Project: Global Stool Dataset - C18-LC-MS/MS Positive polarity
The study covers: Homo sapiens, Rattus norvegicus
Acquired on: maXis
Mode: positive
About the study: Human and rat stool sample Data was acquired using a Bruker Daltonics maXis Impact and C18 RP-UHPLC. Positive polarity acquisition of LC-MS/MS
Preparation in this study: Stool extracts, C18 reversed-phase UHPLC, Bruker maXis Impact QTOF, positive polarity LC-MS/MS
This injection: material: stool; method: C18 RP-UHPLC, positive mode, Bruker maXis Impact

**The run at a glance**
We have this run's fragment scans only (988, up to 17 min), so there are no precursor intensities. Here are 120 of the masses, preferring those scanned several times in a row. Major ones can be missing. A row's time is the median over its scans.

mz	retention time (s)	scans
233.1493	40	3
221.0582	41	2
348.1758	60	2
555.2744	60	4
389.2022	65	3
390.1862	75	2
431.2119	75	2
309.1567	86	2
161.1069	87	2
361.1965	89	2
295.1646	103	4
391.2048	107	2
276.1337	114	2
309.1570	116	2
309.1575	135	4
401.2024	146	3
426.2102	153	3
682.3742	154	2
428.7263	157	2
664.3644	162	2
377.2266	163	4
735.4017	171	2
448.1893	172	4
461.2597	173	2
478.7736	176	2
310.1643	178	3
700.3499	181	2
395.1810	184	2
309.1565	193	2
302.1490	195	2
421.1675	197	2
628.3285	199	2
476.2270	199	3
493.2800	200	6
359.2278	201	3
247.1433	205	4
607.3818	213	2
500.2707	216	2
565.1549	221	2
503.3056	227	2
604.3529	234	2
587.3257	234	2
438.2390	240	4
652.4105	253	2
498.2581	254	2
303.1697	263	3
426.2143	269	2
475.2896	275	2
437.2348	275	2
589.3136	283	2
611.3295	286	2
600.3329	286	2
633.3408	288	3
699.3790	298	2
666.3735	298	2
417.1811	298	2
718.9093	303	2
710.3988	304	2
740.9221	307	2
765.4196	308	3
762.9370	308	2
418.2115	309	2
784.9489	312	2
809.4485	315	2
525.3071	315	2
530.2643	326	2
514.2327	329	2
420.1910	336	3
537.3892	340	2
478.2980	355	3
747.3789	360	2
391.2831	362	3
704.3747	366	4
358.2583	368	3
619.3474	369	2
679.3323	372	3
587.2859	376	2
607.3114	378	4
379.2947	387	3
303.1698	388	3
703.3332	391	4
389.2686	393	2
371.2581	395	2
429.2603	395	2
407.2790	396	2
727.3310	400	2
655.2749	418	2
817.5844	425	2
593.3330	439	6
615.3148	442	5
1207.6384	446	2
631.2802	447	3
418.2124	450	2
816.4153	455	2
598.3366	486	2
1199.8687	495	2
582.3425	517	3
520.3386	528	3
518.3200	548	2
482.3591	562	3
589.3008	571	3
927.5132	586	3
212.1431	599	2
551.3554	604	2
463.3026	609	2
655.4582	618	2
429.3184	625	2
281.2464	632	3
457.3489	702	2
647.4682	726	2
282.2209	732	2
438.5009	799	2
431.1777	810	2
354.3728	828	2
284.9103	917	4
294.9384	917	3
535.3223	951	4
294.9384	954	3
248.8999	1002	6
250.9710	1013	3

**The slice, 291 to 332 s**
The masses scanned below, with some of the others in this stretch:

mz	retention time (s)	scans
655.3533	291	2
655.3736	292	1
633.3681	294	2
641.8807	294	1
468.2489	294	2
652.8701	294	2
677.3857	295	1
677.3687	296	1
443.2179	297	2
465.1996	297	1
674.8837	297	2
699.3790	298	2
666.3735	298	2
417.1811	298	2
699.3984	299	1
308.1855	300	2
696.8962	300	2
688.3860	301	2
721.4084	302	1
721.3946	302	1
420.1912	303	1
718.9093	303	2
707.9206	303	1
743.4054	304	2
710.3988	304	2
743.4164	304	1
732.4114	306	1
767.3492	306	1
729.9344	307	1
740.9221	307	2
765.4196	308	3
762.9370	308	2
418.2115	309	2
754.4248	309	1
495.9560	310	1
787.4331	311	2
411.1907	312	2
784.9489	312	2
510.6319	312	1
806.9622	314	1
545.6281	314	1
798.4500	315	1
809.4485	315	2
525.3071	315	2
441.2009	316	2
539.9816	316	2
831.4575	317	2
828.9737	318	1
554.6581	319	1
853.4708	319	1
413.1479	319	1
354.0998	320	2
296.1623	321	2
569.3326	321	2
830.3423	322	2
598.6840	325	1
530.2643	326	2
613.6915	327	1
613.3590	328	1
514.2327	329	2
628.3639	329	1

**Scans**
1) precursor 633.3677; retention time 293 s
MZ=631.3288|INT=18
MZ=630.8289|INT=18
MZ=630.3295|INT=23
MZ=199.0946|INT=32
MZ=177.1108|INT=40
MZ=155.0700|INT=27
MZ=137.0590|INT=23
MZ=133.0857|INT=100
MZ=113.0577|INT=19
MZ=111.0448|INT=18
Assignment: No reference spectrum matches. Formula: undetermined. Fragments with one fitting formula: 155.0700 C8H11O3+, 133.0857 C6H13O3+. Often a marker: 133.0857 (polyethylene glycol unit); isomers are possible.

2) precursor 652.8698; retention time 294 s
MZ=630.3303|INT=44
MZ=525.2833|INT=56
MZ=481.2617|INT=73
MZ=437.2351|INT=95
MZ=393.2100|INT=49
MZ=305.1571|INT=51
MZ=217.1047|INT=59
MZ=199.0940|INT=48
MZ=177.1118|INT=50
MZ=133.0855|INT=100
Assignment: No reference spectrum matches. Formula: undetermined.

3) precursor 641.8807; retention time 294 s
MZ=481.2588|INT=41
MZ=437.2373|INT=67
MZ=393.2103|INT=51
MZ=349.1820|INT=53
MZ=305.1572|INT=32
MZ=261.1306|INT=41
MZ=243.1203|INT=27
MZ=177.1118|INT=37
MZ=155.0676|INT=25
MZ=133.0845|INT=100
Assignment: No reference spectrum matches. Formula: undetermined.

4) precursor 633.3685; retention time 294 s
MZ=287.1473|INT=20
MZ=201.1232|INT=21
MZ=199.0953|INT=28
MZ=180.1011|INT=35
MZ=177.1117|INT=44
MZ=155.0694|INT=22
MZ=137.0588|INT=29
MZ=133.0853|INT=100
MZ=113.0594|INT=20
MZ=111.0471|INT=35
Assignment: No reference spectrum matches. Formula: undetermined. Fragments with one fitting formula: 113.0594 C6H9O2+.

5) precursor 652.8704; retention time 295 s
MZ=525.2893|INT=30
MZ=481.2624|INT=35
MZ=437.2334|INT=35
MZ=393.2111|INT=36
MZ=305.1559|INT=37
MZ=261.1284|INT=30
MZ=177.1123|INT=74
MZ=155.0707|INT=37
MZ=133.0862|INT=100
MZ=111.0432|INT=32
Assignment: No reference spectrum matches. Formula: undetermined. Fragments with one fitting formula: 133.0862 C6H13O3+. Often a marker: 133.0862 (polyethylene glycol unit); isomers are possible.

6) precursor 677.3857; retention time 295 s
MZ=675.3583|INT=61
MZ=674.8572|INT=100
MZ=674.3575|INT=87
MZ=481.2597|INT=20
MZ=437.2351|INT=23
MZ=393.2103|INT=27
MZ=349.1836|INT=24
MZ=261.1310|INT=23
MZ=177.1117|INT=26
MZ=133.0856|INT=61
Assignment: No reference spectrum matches. Formula: undetermined. Fragments with one fitting formula: 133.0856 C6H13O3+. Often a marker: 133.0856 (polyethylene glycol unit); isomers are possible.

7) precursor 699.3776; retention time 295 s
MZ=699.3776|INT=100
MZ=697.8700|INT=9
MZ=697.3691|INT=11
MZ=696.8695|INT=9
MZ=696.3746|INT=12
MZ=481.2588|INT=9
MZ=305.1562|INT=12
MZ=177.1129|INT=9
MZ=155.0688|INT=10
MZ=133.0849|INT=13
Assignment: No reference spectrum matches. Formula: undetermined.

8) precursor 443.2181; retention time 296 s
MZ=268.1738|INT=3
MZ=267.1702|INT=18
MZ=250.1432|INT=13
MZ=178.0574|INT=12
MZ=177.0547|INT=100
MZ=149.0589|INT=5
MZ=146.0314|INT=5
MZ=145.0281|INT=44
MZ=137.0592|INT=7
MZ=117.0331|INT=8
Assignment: The ion is C24H31N2O6+. Estimated probability 0.95.
Peak assignments: 267.1702: C14H23N2O3+ loss of C10H8O3 | 250.1432: C14H20NO3+ loss of C10H11NO3 | 177.0547: C10H9O3+ | 149.0589: C9H9O2+ | 145.0281: C9H5O2+ | 137.0592: C8H9O2+ | 117.0331: C8H5O+

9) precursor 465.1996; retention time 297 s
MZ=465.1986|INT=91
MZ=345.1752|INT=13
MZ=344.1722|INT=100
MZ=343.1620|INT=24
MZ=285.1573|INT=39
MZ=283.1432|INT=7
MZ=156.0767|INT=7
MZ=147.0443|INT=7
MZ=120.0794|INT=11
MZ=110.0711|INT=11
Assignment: C24H30N2NaO6+; most likely C24H30N2O6 as [M+Na]+. No structure assigned. This ion alone may not settle the call. Estimated probability 0.86.
Peak assignments: 465.1986: C24H30N2NaO6+ precursor | 147.0443: C9H7O2+ | 120.0794: C8H10N+

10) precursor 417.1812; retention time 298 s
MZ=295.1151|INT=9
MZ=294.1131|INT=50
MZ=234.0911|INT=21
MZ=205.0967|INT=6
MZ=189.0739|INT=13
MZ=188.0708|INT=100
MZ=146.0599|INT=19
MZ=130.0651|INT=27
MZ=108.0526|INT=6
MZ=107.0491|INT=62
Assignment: C25H25N2O4+; most likely C25H24N2O4 as [M+H]+. No structure assigned. Estimated probability 0.99.
Peak assignments: 294.1131: C18H16NO3+ loss of C7H9NO | 234.0911: C16H12NO+ loss of C9H13NO3 | 205.0967: C11H13N2O2+ | 188.0708: C11H10NO2+ | 146.0599: C9H8NO+ | 130.0651: C9H8N+ | 107.0491: C7H7O+

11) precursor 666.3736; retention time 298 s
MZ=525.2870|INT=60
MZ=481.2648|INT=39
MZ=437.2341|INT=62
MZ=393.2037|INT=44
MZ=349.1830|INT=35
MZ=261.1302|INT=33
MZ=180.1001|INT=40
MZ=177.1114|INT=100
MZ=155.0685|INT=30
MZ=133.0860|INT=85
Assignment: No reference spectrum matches. Formula: undetermined. Fragments with one fitting formula: 133.0860 C6H13O3+. Often a marker: 133.0860 (polyethylene glycol unit); isomers are possible.

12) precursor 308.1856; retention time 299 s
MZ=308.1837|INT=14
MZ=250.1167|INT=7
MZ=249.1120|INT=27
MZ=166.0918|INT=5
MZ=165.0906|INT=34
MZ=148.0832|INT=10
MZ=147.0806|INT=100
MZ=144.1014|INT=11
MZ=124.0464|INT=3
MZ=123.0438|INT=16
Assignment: The ion is C17H26NO4+. Estimated probability 0.99.
Peak assignments: 308.1837: C17H26NO4+ precursor | 249.1120: C14H17O4+ loss of C3H9N | 165.0906: C10H13O2+ loss of C7H13NO2 | 147.0806: C10H11O+ loss of C7H15NO3 | 144.1014: C7H14NO2+ loss of C10H12O2 | 123.0438: C7H7O2+ loss of C10H19NO2
Structure candidates for C17H25NO4 [M+H]+, most likely first: CC(C)c1ccc(C(=O)OC(CC(=O)[O-])C[N+](C)(C)C)cc1 (in silico) (7%) | CCCc1ccc(C(=O)OC(CC(=O)[O-])C[N+](C)(C)C)cc1 (in silico) (3%) | none of these (90%)

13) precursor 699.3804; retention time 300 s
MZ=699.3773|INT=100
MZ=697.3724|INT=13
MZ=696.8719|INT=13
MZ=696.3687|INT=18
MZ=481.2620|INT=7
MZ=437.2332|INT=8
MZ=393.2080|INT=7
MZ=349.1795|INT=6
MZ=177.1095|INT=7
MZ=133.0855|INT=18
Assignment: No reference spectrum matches. Formula: undetermined.

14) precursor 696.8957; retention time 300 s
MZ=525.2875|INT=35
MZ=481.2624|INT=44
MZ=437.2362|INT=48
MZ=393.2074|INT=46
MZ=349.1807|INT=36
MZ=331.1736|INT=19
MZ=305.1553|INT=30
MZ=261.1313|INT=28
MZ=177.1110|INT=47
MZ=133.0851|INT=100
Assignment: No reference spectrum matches. Formula: undetermined.

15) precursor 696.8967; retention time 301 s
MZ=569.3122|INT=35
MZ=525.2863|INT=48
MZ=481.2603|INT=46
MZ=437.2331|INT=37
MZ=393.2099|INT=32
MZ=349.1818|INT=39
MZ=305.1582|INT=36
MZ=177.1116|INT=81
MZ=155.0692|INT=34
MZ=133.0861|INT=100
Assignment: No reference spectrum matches. Formula: undetermined. Fragments with one fitting formula: 133.0861 C6H13O3+. Often a marker: 133.0861 (polyethylene glycol unit); isomers are possible.

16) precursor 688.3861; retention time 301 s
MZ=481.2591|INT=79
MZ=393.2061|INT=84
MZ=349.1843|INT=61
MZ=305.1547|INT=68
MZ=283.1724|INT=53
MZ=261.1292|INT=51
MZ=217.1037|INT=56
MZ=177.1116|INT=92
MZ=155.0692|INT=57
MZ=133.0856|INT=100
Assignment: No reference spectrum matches. Formula: undetermined. Fragments with one fitting formula: 133.0856 C6H13O3+. Often a marker: 133.0856 (polyethylene glycol unit); isomers are possible.

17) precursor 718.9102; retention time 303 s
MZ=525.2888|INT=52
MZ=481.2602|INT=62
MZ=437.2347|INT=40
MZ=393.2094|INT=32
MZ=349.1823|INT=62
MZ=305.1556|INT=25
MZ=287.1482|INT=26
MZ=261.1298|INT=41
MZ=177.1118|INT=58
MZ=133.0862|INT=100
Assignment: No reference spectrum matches. Formula: undetermined. Fragments with one fitting formula: 133.0862 C6H13O3+. Often a marker: 133.0862 (polyethylene glycol unit); isomers are possible.

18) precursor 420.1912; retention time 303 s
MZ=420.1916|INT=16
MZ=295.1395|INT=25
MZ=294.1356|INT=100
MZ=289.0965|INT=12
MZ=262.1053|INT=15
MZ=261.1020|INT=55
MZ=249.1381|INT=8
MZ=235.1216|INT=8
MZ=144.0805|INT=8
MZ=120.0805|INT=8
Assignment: Best ion formula, uncertain: C24H26N3O4+. Estimated probability 0.61.
Peak assignments: 420.1916: C24H26N3O4+ precursor | 294.1356: C18H18N2O2+• | 289.0965: C18H13N2O2+ loss of C6H13NO2 | 261.1020: C17H13N2O+ loss of C7H13NO3 | 249.1381: C17H17N2+ loss of C7H9NO4 | 235.1216: C16H15N2+ loss of C8H11NO4 | 144.0805: C10H10N+ | 120.0805: C8H10N+

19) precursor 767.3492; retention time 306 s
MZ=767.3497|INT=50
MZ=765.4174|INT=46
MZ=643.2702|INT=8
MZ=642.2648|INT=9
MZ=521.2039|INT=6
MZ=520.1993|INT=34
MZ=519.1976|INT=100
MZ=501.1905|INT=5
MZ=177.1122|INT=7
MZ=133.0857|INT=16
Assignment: Best ion formula, uncertain: C40H47N8O8+. A better scan would help confirm this. Estimated probability 0.78.
Peak assignments: 767.3497: C40H47N8O8+ precursor | 643.2702: C35H39N4O8+ loss of C5H8N4 | 642.2648: C33H36N7O7+ loss of C7H11NO
Structure candidates for C40H46N8O8 [M+H]+, most likely first: CC1(C)Cc2cc(NC(=O)c3cnn4c3OCC(CC3(C)Cc5cc(NC(=O)c6ccc(=O)[nH]n6)c(N6CCOCC6)cc5O3)C4)c(N3CCOCC3)cc2O1 (15%) | none of these (85%)

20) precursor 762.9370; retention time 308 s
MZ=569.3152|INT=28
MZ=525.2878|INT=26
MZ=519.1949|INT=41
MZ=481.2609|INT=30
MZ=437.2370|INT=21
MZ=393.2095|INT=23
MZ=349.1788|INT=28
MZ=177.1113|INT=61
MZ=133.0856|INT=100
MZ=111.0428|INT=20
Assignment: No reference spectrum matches. Formula: undetermined. Fragments with one fitting formula: 133.0856 C6H13O3+. Often a marker: 133.0856 (polyethylene glycol unit); isomers are possible.

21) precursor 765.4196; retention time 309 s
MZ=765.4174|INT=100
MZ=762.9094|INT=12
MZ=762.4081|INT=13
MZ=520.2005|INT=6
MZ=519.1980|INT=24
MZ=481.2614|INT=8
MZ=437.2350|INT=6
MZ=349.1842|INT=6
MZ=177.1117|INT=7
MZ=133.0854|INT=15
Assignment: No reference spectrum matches. Formula: undetermined.

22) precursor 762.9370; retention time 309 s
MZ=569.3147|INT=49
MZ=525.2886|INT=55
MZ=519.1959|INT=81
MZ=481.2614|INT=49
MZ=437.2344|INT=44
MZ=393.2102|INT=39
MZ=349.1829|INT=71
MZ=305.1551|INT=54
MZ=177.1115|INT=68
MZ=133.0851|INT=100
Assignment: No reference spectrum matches. Formula: undetermined.

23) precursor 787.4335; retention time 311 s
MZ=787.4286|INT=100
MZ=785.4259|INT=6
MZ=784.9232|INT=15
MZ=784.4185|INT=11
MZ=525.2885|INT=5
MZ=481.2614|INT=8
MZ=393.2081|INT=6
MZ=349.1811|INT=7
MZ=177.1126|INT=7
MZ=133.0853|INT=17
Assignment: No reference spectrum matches. Formula: undetermined.

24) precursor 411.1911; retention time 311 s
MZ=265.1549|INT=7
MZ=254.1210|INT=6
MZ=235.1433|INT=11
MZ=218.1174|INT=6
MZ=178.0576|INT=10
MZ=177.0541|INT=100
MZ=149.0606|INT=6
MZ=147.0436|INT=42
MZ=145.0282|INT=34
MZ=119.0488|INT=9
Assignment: [M+H]+ of C23H26N2O5, probably COc1cc(C=CC(=O)NCCCCNC(=O)C=Cc2ccc(O)cc2)ccc1O. Estimated probability 0.70.
Peak assignments: 265.1549: C14H21N2O3+ loss of C9H6O2 | 235.1433: C13H19N2O2+ from *NCCCCNC(=O)C=Cc1ccc(O)cc1 | 218.1174: C13H16NO2+ from *CCCCNC(=O)C=Cc1ccc(O)cc1 | 177.0541: C10H9O3+ feruloyl acylium | 147.0436: C9H7O2+ coumaroyl acylium | 145.0282: C9H5O2+ | 119.0488: C8H7O+ from *C=Cc1ccc(O)cc1
Structure candidates for C23H26N2O5 [M+H]+, most likely first: COc1cc(C=CC(=O)NCCCCNC(=O)C=Cc2ccc(O)cc2)ccc1O (70%) | Coumaroyl feruloylputrescine, COc1cc(C=CC(=O)N(CCCCN)C(=O)C=Cc2ccc(O)cc2)ccc1O (4%) | none of these (26%)

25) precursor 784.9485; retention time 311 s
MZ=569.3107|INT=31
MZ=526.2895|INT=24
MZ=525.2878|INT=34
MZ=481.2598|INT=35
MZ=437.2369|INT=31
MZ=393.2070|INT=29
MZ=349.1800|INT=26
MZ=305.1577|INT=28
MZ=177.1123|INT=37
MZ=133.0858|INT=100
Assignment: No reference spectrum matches. Formula: undetermined. Fragments with one fitting formula: 133.0858 C6H13O3+. Often a marker: 133.0858 (polyethylene glycol unit); isomers are possible.

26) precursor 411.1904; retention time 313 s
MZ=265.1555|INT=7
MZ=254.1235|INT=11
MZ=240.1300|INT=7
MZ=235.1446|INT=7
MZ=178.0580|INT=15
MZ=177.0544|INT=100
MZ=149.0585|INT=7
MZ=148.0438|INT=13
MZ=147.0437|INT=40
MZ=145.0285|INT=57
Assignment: [M+H]+ of C23H26N2O5, probably COc1cc(C=CC(=O)NCCCCNC(=O)C=Cc2ccc(O)cc2)ccc1O. Estimated probability 0.75.
Peak assignments: 235.1446: C13H19N2O2+ from *NCCCCNC(=O)C=Cc1ccc(O)cc1 | 177.0544: C10H9O3+ feruloyl acylium | 149.0585: C9H9O2+ | 147.0437: C9H7O2+ coumaroyl acylium | 145.0285: C9H5O2+
Structure candidates for C23H26N2O5 [M+H]+, most likely first: COc1cc(C=CC(=O)NCCCCNC(=O)C=Cc2ccc(O)cc2)ccc1O (75%) | none of these (25%)

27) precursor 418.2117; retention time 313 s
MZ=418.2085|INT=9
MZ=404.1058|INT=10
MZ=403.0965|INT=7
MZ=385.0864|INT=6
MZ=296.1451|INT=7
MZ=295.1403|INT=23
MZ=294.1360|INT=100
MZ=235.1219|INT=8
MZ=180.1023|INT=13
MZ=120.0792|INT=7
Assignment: Best ion formula, uncertain: C25H28N3O3+. Estimated probability 0.66.
Peak assignments: 418.2085: C25H28N3O3+ precursor | 294.1360: C18H18N2O2+• | 235.1219: C16H15N2+ loss of C9H13NO3 | 180.1023: C10H14NO2+
Structure candidates, most likely first: Milveterol, O=CNc1cc(C(O)CNCCc2ccc(NCC(O)c3ccccc3)cc2)ccc1O as [M+H-H2O]+ (26%) | CCc1cc(C(=O)OOCc2ccccc2)c(C)nc1-c1ccc2c(ccn2C)c1 as [M+NH4]+ (5%) | none of these (69%)

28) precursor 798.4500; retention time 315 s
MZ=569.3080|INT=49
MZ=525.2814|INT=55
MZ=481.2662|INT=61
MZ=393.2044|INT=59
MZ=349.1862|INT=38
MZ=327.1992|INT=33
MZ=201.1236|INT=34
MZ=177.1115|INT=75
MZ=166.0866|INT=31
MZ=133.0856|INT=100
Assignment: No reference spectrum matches. Formula: undetermined. Fragments with one fitting formula: 166.0866 C9H12NO2+, 133.0856 C6H13O3+. Often a marker: 133.0856 (polyethylene glycol unit); isomers are possible.

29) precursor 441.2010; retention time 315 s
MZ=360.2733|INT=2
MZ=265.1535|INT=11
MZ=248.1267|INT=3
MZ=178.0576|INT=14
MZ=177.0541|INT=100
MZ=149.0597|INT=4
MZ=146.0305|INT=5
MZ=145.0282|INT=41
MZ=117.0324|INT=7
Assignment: C24H28N2O6, [M+H]+: Diferuloyl putrescine or an isomer (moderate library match). COc1cc(C=CC(=O)NCCCCNC(=O)C=Cc2ccc(O)c(OC)c2)ccc1O.
Peak assignments: 265.1535: C14H21N2O3+ loss of C10H8O3 | 248.1267: C14H18NO3+ loss of C10H11NO3 | 177.0541: C10H9O3+ | 149.0597: C9H9O2+ | 145.0282: C9H5O2+ | 117.0324: C8H5O+

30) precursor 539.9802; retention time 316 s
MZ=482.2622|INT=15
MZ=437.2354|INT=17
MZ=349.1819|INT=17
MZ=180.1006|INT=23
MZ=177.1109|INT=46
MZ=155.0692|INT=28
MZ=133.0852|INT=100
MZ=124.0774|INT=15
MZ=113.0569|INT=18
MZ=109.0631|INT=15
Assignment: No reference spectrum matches. Formula: undetermined.

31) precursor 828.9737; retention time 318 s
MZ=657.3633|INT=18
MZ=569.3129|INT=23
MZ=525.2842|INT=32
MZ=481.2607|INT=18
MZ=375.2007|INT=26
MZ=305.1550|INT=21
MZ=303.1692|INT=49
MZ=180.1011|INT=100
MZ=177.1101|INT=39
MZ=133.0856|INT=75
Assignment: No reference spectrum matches. Formula: undetermined. Fragments with one fitting formula: 133.0856 C6H13O3+. Often a marker: 133.0856 (polyethylene glycol unit); isomers are possible.

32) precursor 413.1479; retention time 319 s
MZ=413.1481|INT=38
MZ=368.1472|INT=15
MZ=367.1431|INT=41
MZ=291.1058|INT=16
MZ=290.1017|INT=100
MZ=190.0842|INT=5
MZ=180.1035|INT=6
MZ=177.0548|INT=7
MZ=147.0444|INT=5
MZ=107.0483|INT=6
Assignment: Best ion formula, uncertain: C25H21N2O4+. A better scan would help confirm this. Some main peaks are unassigned, so the spectrum may be mixed.

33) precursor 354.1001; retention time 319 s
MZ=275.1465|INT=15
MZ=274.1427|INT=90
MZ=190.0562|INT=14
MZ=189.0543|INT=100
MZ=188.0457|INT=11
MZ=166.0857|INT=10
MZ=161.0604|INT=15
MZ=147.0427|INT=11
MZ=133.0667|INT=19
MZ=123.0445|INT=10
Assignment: C16H20NO6S+; most likely C16H19NO6S as [M+H]+. No structure assigned. Estimated probability 0.96.
Peak assignments: 274.1427: C16H20NO3+ loss of SO3 | 189.0543: C11H9O3+ loss of C5H11NO3S | 188.0457: C11H8O3+• | 166.0857: C9H12NO2+ loss of C7H8O4S | 147.0427: C9H7O2+ | 133.0667: C6H13OS+ | 123.0445: C7H7O2+
Structure candidates for C16H19NO6S [M+H]+, most likely first: O=C(C=CC=Cc1ccc(O)c(OS(=O)(=O)O)c1)N1CCCCC1 (in silico) (8%) | O=C(C=CC=Cc1ccc(OS(=O)(=O)O)c(O)c1)N1CCCCC1 (in silico) (7%) | none of these (85%)

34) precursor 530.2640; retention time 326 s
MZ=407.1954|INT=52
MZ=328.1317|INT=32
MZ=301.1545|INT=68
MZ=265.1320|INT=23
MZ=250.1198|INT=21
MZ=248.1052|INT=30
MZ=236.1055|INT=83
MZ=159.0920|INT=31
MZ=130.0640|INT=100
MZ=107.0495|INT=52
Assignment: Best ion formula, uncertain: C31H36N3O5+. Estimated probability 0.70.
Peak assignments: 407.1954: C24H27N2O4+ loss of C7H9NO | 328.1317: C22H18NO2+ | 301.1545: C17H21N2O3+ | 265.1320: C17H17N2O+ | 250.1198: C14H18O4+• | 248.1052: C17H14NO+ | 236.1055: C16H14NO+ | 159.0920: C10H11N2+ | 130.0640: C9H8N+ | 107.0495: C7H7O+

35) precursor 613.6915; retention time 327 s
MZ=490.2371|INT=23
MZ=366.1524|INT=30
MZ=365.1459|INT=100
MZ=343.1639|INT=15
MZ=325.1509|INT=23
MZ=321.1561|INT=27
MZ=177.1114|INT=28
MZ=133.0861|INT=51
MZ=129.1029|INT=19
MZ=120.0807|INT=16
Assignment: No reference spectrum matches. Formula: undetermined. Fragments with one fitting formula: 133.0861 C6H13O3+, 120.0807 C8H10N+. Often a marker: 133.0861 (polyethylene glycol unit), 120.0807 (phenylalanine immonium); isomers are possible.

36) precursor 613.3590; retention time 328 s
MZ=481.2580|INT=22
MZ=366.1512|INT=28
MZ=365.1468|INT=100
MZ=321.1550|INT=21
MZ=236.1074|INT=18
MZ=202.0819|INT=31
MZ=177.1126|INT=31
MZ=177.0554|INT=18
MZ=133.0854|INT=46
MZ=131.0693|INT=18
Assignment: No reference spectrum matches. Formula: undetermined.

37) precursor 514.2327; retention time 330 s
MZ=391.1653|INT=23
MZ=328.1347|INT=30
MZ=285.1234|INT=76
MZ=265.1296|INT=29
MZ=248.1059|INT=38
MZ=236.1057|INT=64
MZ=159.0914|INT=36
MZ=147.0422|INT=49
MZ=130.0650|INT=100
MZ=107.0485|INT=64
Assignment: The ion is C30H32N3O5+. Estimated probability 0.94. Class: Carboxylic acids and derivatives.
Peak assignments: 391.1653: C23H23N2O4+ loss of C7H9NO | 285.1234: C16H17N2O3+ | 265.1296: C14H19NO4+• | 248.1059: C17H14NO+ | 236.1057: C16H14NO+ | 159.0914: C10H11N2+ | 147.0422: C7H5N3O+• | 130.0650: C9H8N+ | 107.0485: C7H7O+

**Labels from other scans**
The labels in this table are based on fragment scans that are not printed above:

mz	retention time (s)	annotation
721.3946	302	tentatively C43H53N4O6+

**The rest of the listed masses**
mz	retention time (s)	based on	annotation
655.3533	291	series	likely an ethoxylated polymer, one of a series with steps of C2H4O
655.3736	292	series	likely an ethoxylated polymer, one of a series with steps of C2H4O
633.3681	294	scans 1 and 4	unknown
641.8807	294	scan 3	unknown
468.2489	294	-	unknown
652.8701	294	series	likely an ethoxylated polymer, one of a series with steps of C2H4O
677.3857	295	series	likely an ethoxylated polymer, one of a series with steps of C2H4O
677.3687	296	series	likely an ethoxylated polymer, one of a series with steps of C2H4O
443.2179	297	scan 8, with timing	probably [M+H]+ of the molecule that gives 465.1996 (C24H30N2O6)
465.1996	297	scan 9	probably C24H30N2O6 [M+Na]+
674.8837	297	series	likely an ethoxylated polymer, one of a series with steps of C2H4O
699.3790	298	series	likely an ethoxylated polymer, one of a series with steps of C2H4O
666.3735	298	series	likely an ethoxylated polymer, one of a series with steps of C2H4O
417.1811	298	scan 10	probably C25H24N2O4 [M+H]+
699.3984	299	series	likely an ethoxylated polymer, one of a series with steps of C2H4O
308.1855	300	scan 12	C17H26NO4+
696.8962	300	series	likely an ethoxylated polymer, one of a series with steps of C2H4O
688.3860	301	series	likely an ethoxylated polymer, one of a series with steps of C2H4O
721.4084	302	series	likely an ethoxylated polymer, one of a series with steps of C2H4O
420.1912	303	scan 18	tentatively C24H26N3O4+
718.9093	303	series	likely an ethoxylated polymer, one of a series with steps of C2H4O
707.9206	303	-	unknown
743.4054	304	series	likely an ethoxylated polymer, one of a series with steps of C2H4O
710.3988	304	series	likely an ethoxylated polymer, one of a series with steps of C2H4O
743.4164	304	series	likely an ethoxylated polymer, one of a series with steps of C2H4O
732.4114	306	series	likely an ethoxylated polymer, one of a series with steps of C2H4O
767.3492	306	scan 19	tentatively C40H47N8O8+
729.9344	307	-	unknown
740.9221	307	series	likely an ethoxylated polymer, one of a series with steps of C2H4O
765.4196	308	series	likely an ethoxylated polymer, one of a series with steps of C2H4O
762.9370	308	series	likely an ethoxylated polymer, one of a series with steps of C2H4O
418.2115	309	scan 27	tentatively C25H28N3O3+
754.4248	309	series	likely an ethoxylated polymer, one of a series with steps of C2H4O
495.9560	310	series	likely an ethoxylated polymer, one of a series with steps of C2H4O
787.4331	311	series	likely an ethoxylated polymer, one of a series with steps of C2H4O
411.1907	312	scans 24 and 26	likely COc1cc(C=CC(=O)NCCCCNC(=O)C=Cc2ccc(O)cc2)ccc1O, C23H26N2O5 [M+H]+
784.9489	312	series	likely an ethoxylated polymer, one of a series with steps of C2H4O
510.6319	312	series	likely an ethoxylated polymer, one of a series with steps of C2H4O
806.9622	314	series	likely an ethoxylated polymer, one of a series with steps of C2H4O
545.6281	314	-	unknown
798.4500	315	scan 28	unknown
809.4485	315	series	likely an ethoxylated polymer, one of a series with steps of C2H4O
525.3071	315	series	likely an ethoxylated polymer, one of a series with steps of C2H4O
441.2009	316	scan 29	tentatively Diferuloyl putrescine or an isomer, C24H28N2O6 [M+H]+
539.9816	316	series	likely an ethoxylated polymer, one of a series with steps of C2H4O
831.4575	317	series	likely an ethoxylated polymer, one of a series with steps of C2H4O
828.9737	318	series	likely an ethoxylated polymer, one of a series with steps of C2H4O
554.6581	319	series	likely an ethoxylated polymer, one of a series with steps of C2H4O
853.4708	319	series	likely an ethoxylated polymer, one of a series with steps of C2H4O
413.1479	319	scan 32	tentatively C25H21N2O4+ (the spectrum may be mixed)
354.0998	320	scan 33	probably C16H19NO6S [M+H]+
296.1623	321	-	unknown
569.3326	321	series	likely an ethoxylated polymer, one of a series with steps of C2H4O
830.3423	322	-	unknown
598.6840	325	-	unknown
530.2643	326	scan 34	tentatively C31H36N3O5+
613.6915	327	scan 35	unknown
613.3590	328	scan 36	unknown
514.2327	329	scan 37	C30H32N3O5+
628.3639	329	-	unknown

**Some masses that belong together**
- At 297 s, 2 masses probably come from one molecule, C24H30N2O6: 465.1996 [M+Na]+ and 443.2179 [M+H]+.